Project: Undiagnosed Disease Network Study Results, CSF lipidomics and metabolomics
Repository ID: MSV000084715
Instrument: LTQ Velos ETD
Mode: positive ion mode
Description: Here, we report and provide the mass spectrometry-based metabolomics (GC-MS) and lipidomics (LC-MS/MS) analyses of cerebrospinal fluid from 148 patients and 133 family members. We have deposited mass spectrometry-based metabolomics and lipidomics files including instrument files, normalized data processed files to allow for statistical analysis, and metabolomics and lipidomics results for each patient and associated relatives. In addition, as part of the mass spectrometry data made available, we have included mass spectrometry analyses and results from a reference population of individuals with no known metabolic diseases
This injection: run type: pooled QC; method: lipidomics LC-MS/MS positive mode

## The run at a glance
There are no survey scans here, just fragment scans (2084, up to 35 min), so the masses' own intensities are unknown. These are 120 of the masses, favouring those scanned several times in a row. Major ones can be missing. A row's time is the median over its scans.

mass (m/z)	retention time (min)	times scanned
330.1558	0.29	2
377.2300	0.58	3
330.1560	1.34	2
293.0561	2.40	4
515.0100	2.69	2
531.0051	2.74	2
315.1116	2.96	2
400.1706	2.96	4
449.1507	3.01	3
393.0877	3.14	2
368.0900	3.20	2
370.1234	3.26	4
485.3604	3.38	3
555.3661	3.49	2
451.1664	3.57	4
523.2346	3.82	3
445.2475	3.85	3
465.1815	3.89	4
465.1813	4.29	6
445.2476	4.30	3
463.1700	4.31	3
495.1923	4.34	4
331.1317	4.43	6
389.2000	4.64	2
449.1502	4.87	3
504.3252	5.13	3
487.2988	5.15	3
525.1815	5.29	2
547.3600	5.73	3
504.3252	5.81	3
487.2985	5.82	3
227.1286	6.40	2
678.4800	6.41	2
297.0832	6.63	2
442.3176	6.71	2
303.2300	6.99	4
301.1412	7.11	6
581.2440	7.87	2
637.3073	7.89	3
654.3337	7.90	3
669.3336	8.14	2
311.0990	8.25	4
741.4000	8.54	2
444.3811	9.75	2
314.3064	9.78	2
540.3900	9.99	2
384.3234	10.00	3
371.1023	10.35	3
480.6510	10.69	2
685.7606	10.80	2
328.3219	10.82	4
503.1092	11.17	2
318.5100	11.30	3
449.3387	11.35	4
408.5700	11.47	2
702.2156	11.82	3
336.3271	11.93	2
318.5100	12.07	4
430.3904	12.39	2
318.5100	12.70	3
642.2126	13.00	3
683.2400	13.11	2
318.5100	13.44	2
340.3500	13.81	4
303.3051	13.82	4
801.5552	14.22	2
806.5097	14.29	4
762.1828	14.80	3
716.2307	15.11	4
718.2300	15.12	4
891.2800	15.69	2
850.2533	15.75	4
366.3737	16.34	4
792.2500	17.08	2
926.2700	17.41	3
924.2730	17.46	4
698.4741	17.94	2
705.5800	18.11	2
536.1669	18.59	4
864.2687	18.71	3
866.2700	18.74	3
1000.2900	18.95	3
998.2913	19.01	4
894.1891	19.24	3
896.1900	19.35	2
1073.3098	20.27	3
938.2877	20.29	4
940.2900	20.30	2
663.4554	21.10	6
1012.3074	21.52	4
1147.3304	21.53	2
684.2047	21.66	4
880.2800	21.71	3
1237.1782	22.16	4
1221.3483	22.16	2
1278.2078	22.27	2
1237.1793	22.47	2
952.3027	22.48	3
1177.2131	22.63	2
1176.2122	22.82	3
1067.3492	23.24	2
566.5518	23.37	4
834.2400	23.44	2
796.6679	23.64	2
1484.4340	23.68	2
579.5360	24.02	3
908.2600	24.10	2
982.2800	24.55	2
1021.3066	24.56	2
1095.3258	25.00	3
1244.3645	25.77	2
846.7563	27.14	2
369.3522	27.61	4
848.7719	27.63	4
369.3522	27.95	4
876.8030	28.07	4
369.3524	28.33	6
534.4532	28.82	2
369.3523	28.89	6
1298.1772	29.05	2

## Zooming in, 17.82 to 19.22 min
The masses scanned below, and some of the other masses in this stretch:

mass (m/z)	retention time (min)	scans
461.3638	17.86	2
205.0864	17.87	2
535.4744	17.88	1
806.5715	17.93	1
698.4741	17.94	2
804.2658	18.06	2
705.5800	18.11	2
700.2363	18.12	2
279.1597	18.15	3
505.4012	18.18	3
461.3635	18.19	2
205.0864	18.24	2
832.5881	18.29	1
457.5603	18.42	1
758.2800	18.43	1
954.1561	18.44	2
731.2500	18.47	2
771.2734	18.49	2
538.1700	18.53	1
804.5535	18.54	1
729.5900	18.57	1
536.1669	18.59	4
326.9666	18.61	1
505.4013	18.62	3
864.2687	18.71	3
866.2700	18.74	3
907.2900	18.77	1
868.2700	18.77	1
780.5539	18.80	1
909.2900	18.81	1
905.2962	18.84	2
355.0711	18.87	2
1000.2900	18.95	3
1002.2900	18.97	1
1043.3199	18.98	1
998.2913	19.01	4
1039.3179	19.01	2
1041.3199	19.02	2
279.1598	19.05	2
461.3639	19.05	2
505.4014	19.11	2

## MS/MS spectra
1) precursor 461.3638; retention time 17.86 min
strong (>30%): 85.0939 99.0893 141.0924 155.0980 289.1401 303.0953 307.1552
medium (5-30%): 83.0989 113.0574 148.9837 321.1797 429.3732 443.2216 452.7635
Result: Tentative composition C29H49O4+. This scan alone may not settle the call. Some main peaks are unassigned, so the spectrum may be mixed.

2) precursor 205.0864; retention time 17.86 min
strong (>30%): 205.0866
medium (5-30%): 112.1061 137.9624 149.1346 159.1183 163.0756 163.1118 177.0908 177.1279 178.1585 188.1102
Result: Tentative composition C12H13O3+.

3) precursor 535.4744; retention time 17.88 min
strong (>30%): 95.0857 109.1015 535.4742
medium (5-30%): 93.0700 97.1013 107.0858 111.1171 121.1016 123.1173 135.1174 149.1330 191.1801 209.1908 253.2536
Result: Tentative composition C34H63O4+.
Assigned peaks:
  m/z 93.0700 C7H9+
  m/z 95.0857 C7H11+
  m/z 97.1013 C7H13+
  m/z 107.0858 C8H11+
  m/z 109.1015 C8H13+
  m/z 111.1171 C8H15+
  m/z 121.1016 C9H13+
  m/z 123.1173 C9H15+
  m/z 135.1174 C10H15+
  m/z 149.1330 C11H17+
  m/z 191.1801 C14H23+
  m/z 209.1908 C14H25O+
  m/z 253.2536 C17H33O+
  m/z 535.4742 precursor

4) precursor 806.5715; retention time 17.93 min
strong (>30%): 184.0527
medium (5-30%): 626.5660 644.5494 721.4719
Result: Ion C46H81NO8P+, likely [M+H]+ of C46H80NO8P; structure open. This scan alone may not settle the call.
Assigned peaks:
  m/z 721.4719 C40H68NO8P+•

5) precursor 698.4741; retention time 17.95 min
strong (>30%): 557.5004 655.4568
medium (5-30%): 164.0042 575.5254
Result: Ion C36H70NNaO8P+, likely [M+Na]+ of C36H70NO8P; structure open. This scan alone may not settle the call.

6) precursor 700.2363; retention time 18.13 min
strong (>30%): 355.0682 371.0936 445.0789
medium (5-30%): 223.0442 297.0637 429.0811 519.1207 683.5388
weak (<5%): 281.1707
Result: Likely siloxane background ion. This scan alone may not settle the call.

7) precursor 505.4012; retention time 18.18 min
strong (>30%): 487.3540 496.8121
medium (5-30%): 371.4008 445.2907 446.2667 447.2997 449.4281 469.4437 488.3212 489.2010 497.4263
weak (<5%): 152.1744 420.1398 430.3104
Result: Tentative composition C30H53N2O4+. This scan alone may not settle the call. Some main peaks are unassigned, so the spectrum may be mixed.

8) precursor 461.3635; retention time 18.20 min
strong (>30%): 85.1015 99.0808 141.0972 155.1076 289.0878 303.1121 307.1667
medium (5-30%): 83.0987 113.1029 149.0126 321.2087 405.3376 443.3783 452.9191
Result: Tentative composition C29H49O4+. This scan alone may not settle the call. Some main peaks are unassigned, so the spectrum may be mixed.

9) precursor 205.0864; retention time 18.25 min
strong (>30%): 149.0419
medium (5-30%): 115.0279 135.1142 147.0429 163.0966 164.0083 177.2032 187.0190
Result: Tentative composition C12H13O3+. This scan alone may not settle the call. Some main peaks are unassigned, so the spectrum may be mixed.

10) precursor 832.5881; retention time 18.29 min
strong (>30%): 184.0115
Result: Tentative composition C48H83NO8P+. This scan alone may not settle the call.

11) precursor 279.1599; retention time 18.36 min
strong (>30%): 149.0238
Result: Ion C16H23O4+, likely [M+H]+ of C16H22O4; structure open. Class: Benzene and substituted derivatives.
Possible structures for C16H22O4 [M+H]+ (probability):
  Dibutyl phthalate, CCCCOC(=O)c1ccccc1C(=O)OCCCC, p=30%
  Diisobutyl phthalate, CC(C)COC(=O)c1ccccc1C(=O)OCC(C)C, p=7%
  Octyl hydrogen phthalate, CCCCCCCCOC(=O)c1ccccc1C(=O)O, p=6%
  other, p=57%
Assigned peaks:
  m/z 149.0238 C8H5O3+

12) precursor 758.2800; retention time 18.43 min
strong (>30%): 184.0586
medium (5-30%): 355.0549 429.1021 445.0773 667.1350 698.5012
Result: Likely siloxane background ion. This scan alone may not settle the call.

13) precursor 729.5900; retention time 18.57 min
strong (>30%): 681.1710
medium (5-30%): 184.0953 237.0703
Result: Tentative composition C41H82N2O6P+. This scan alone may not settle the call. Some main peaks are unassigned, so the spectrum may be mixed.

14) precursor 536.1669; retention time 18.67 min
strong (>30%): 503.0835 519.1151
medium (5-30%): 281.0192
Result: Likely siloxane background ion. This scan alone may not settle the call.

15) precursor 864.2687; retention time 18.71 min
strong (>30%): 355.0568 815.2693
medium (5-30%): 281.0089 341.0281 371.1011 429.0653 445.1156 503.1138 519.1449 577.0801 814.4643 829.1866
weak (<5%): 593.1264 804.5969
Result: Likely siloxane background ion. This scan alone may not settle the call.

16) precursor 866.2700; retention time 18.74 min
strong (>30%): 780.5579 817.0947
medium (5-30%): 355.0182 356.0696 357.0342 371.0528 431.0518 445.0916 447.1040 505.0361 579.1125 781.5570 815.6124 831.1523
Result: Likely siloxane background ion. This scan alone may not settle the call.

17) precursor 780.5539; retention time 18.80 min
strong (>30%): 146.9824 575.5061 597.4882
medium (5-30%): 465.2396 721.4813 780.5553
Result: Ion C42H80NNaO8P+, likely [M+Na]+ of C42H80NO8P; structure open. Class: Glycerophospholipids.
Assigned peaks:
  m/z 146.9824 C2H5NaO4P+
  m/z 465.2396 C23H39NaO6P+
  m/z 575.5061 C37H67O4+
  m/z 721.4813 C39H71NaO8P+ (C3H9N lost)
  m/z 780.5553 precursor

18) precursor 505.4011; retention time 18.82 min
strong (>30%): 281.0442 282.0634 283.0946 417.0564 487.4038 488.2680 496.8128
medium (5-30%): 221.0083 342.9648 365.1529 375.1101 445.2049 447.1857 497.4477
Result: Tentative composition C30H53N2O4+. This scan alone may not settle the call. Some main peaks are unassigned, so the spectrum may be mixed.

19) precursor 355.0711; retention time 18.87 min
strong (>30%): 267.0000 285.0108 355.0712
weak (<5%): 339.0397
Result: Likely siloxane background ion.

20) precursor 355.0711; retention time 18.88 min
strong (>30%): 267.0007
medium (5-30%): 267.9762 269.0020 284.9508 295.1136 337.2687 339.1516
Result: Likely siloxane background ion. This scan alone may not settle the call.

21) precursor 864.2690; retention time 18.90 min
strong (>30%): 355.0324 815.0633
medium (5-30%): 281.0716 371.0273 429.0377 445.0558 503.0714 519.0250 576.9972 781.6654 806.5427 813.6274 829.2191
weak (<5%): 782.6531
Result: Likely siloxane background ion. This scan alone may not settle the call.

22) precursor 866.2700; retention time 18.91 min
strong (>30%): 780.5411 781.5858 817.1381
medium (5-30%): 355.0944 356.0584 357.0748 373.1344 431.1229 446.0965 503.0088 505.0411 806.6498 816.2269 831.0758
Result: Likely siloxane background ion. This scan alone may not settle the call.

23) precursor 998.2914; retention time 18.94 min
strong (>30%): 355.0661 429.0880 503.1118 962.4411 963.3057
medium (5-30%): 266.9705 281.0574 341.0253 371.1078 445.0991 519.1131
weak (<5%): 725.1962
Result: Likely siloxane background ion. This scan alone may not settle the call.

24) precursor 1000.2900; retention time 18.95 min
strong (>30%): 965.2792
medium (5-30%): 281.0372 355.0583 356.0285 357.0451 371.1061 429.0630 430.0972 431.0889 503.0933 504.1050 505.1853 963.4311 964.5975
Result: Likely siloxane background ion. This scan alone may not settle the call.

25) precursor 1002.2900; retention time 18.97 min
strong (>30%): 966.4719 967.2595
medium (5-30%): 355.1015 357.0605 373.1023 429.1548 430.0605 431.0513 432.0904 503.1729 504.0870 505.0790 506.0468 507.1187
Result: Likely siloxane background ion. This scan alone may not settle the call.

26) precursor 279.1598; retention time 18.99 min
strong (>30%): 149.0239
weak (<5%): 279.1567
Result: Ion C16H23O4+, likely [M+H]+ of C16H22O4; structure open. Class: Benzene and substituted derivatives.
Assigned peaks:
  m/z 149.0239 C8H5O3+
  m/z 279.1567 precursor

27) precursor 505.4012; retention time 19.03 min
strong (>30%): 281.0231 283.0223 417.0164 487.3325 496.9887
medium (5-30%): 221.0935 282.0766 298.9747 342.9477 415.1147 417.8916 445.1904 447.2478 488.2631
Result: Tentative composition C30H53N2O4+. This scan alone may not settle the call. Some main peaks are unassigned, so the spectrum may be mixed.

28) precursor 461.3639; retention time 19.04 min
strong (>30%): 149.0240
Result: Ion C29H49O4+, likely [M+H]+ of C29H48O4; structure open. Class: Benzene and substituted derivatives.
Possible structures for C29H48O4 [M+H]+ (probability):
  1-O-decyl 2-O-undecyl benzene-1,2-dicarboxylate, CCCCCCCCCCCOC(=O)c1ccccc1C(=O)OCCCCCCCCCC, p=25%
  CCCCCCCCCCCCCCOC(=O)c1ccccc1C(=O)OC(C(C)C)C(C)C, p=4%
  2-O-heptan-2-yl 1-O-tetradecyl benzene-1,2-dicarboxylate, CCCCCCCCCCCCCCOC(=O)c1ccccc1C(=O)OC(C)CCCCC, p=3%
  1-O-decyl 2-O-(9-methyldecyl) benzene-1,2-dicarboxylate, CCCCCCCCCCOC(=O)c1ccccc1C(=O)OCCCCCCCCC(C)C, p=3%
  other, p=65%
Assigned peaks:
  m/z 149.0240 C8H5O3+

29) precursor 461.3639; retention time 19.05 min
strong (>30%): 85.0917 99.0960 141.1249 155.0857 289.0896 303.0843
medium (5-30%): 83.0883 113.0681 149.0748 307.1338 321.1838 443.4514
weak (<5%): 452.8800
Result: Ion formula C29H49O4+; adduct and structure open. This scan alone may not settle the call. Some main peaks are unassigned, so the spectrum may be mixed.

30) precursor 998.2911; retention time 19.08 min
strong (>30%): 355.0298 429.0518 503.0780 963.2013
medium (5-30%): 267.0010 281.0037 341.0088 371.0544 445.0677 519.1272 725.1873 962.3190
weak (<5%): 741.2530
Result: Likely siloxane background ion. This scan alone may not settle the call.

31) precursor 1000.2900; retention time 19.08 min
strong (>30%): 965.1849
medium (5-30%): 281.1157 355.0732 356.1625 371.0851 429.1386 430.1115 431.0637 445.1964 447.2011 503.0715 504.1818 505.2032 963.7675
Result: Likely siloxane background ion. This scan alone may not settle the call.

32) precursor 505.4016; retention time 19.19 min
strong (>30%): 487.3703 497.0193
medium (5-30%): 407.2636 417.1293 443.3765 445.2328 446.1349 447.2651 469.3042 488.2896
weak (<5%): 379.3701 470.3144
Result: Tentative composition C30H53N2O4+. This scan alone may not settle the call.

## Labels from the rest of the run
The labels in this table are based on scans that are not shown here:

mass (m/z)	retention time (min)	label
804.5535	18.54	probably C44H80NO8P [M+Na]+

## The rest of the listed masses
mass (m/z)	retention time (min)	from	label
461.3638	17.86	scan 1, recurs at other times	tentatively C29H49O4+ (the spectrum may be mixed) (perhaps background, or a peak's tail)
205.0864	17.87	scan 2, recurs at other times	tentatively C12H13O3+ (perhaps background, or a peak's tail)
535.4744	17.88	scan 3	tentatively C34H63O4+
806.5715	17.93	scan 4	probably C46H80NO8P [M+H]+
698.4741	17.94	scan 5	probably C36H70NO8P [M+Na]+
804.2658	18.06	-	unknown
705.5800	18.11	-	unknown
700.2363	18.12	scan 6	probably a siloxane background ion
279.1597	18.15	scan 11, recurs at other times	probably C16H22O4 [M+H]+ (perhaps background, or a peak's tail)
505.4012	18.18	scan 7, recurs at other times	tentatively C30H53N2O4+ (the spectrum may be mixed) (perhaps background, or a peak's tail)
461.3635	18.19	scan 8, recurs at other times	tentatively C29H49O4+ (the spectrum may be mixed) (perhaps background, or a peak's tail)
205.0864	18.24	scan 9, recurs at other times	tentatively C12H13O3+ (the spectrum may be mixed) (perhaps background, or a peak's tail)
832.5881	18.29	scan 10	tentatively C48H83NO8P+
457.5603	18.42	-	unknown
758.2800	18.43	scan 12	probably a siloxane background ion
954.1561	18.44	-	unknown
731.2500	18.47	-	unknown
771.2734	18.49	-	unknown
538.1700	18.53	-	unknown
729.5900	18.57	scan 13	tentatively C41H82N2O6P+ (the spectrum may be mixed)
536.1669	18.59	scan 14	probably a siloxane background ion
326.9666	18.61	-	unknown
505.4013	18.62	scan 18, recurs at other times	tentatively C30H53N2O4+ (the spectrum may be mixed) (perhaps background, or a peak's tail)
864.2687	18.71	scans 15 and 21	probably a siloxane background ion
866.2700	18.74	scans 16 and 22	probably a siloxane background ion
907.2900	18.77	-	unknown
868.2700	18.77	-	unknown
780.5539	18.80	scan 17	probably C42H80NO8P [M+Na]+
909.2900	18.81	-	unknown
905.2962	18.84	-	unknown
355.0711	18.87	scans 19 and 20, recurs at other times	probably a siloxane background ion (perhaps background, or a peak's tail)
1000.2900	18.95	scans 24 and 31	probably a siloxane background ion
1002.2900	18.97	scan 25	probably a siloxane background ion
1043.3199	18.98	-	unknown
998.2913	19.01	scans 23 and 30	probably a siloxane background ion
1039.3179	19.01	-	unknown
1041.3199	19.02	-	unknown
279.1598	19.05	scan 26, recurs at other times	probably C16H22O4 [M+H]+ (perhaps background, or a peak's tail)
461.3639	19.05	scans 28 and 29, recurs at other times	probably C29H48O4 [M+H]+ (perhaps background, or a peak's tail)
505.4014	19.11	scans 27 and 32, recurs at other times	tentatively C30H53N2O4+ (the spectrum may be mixed) (perhaps background, or a peak's tail)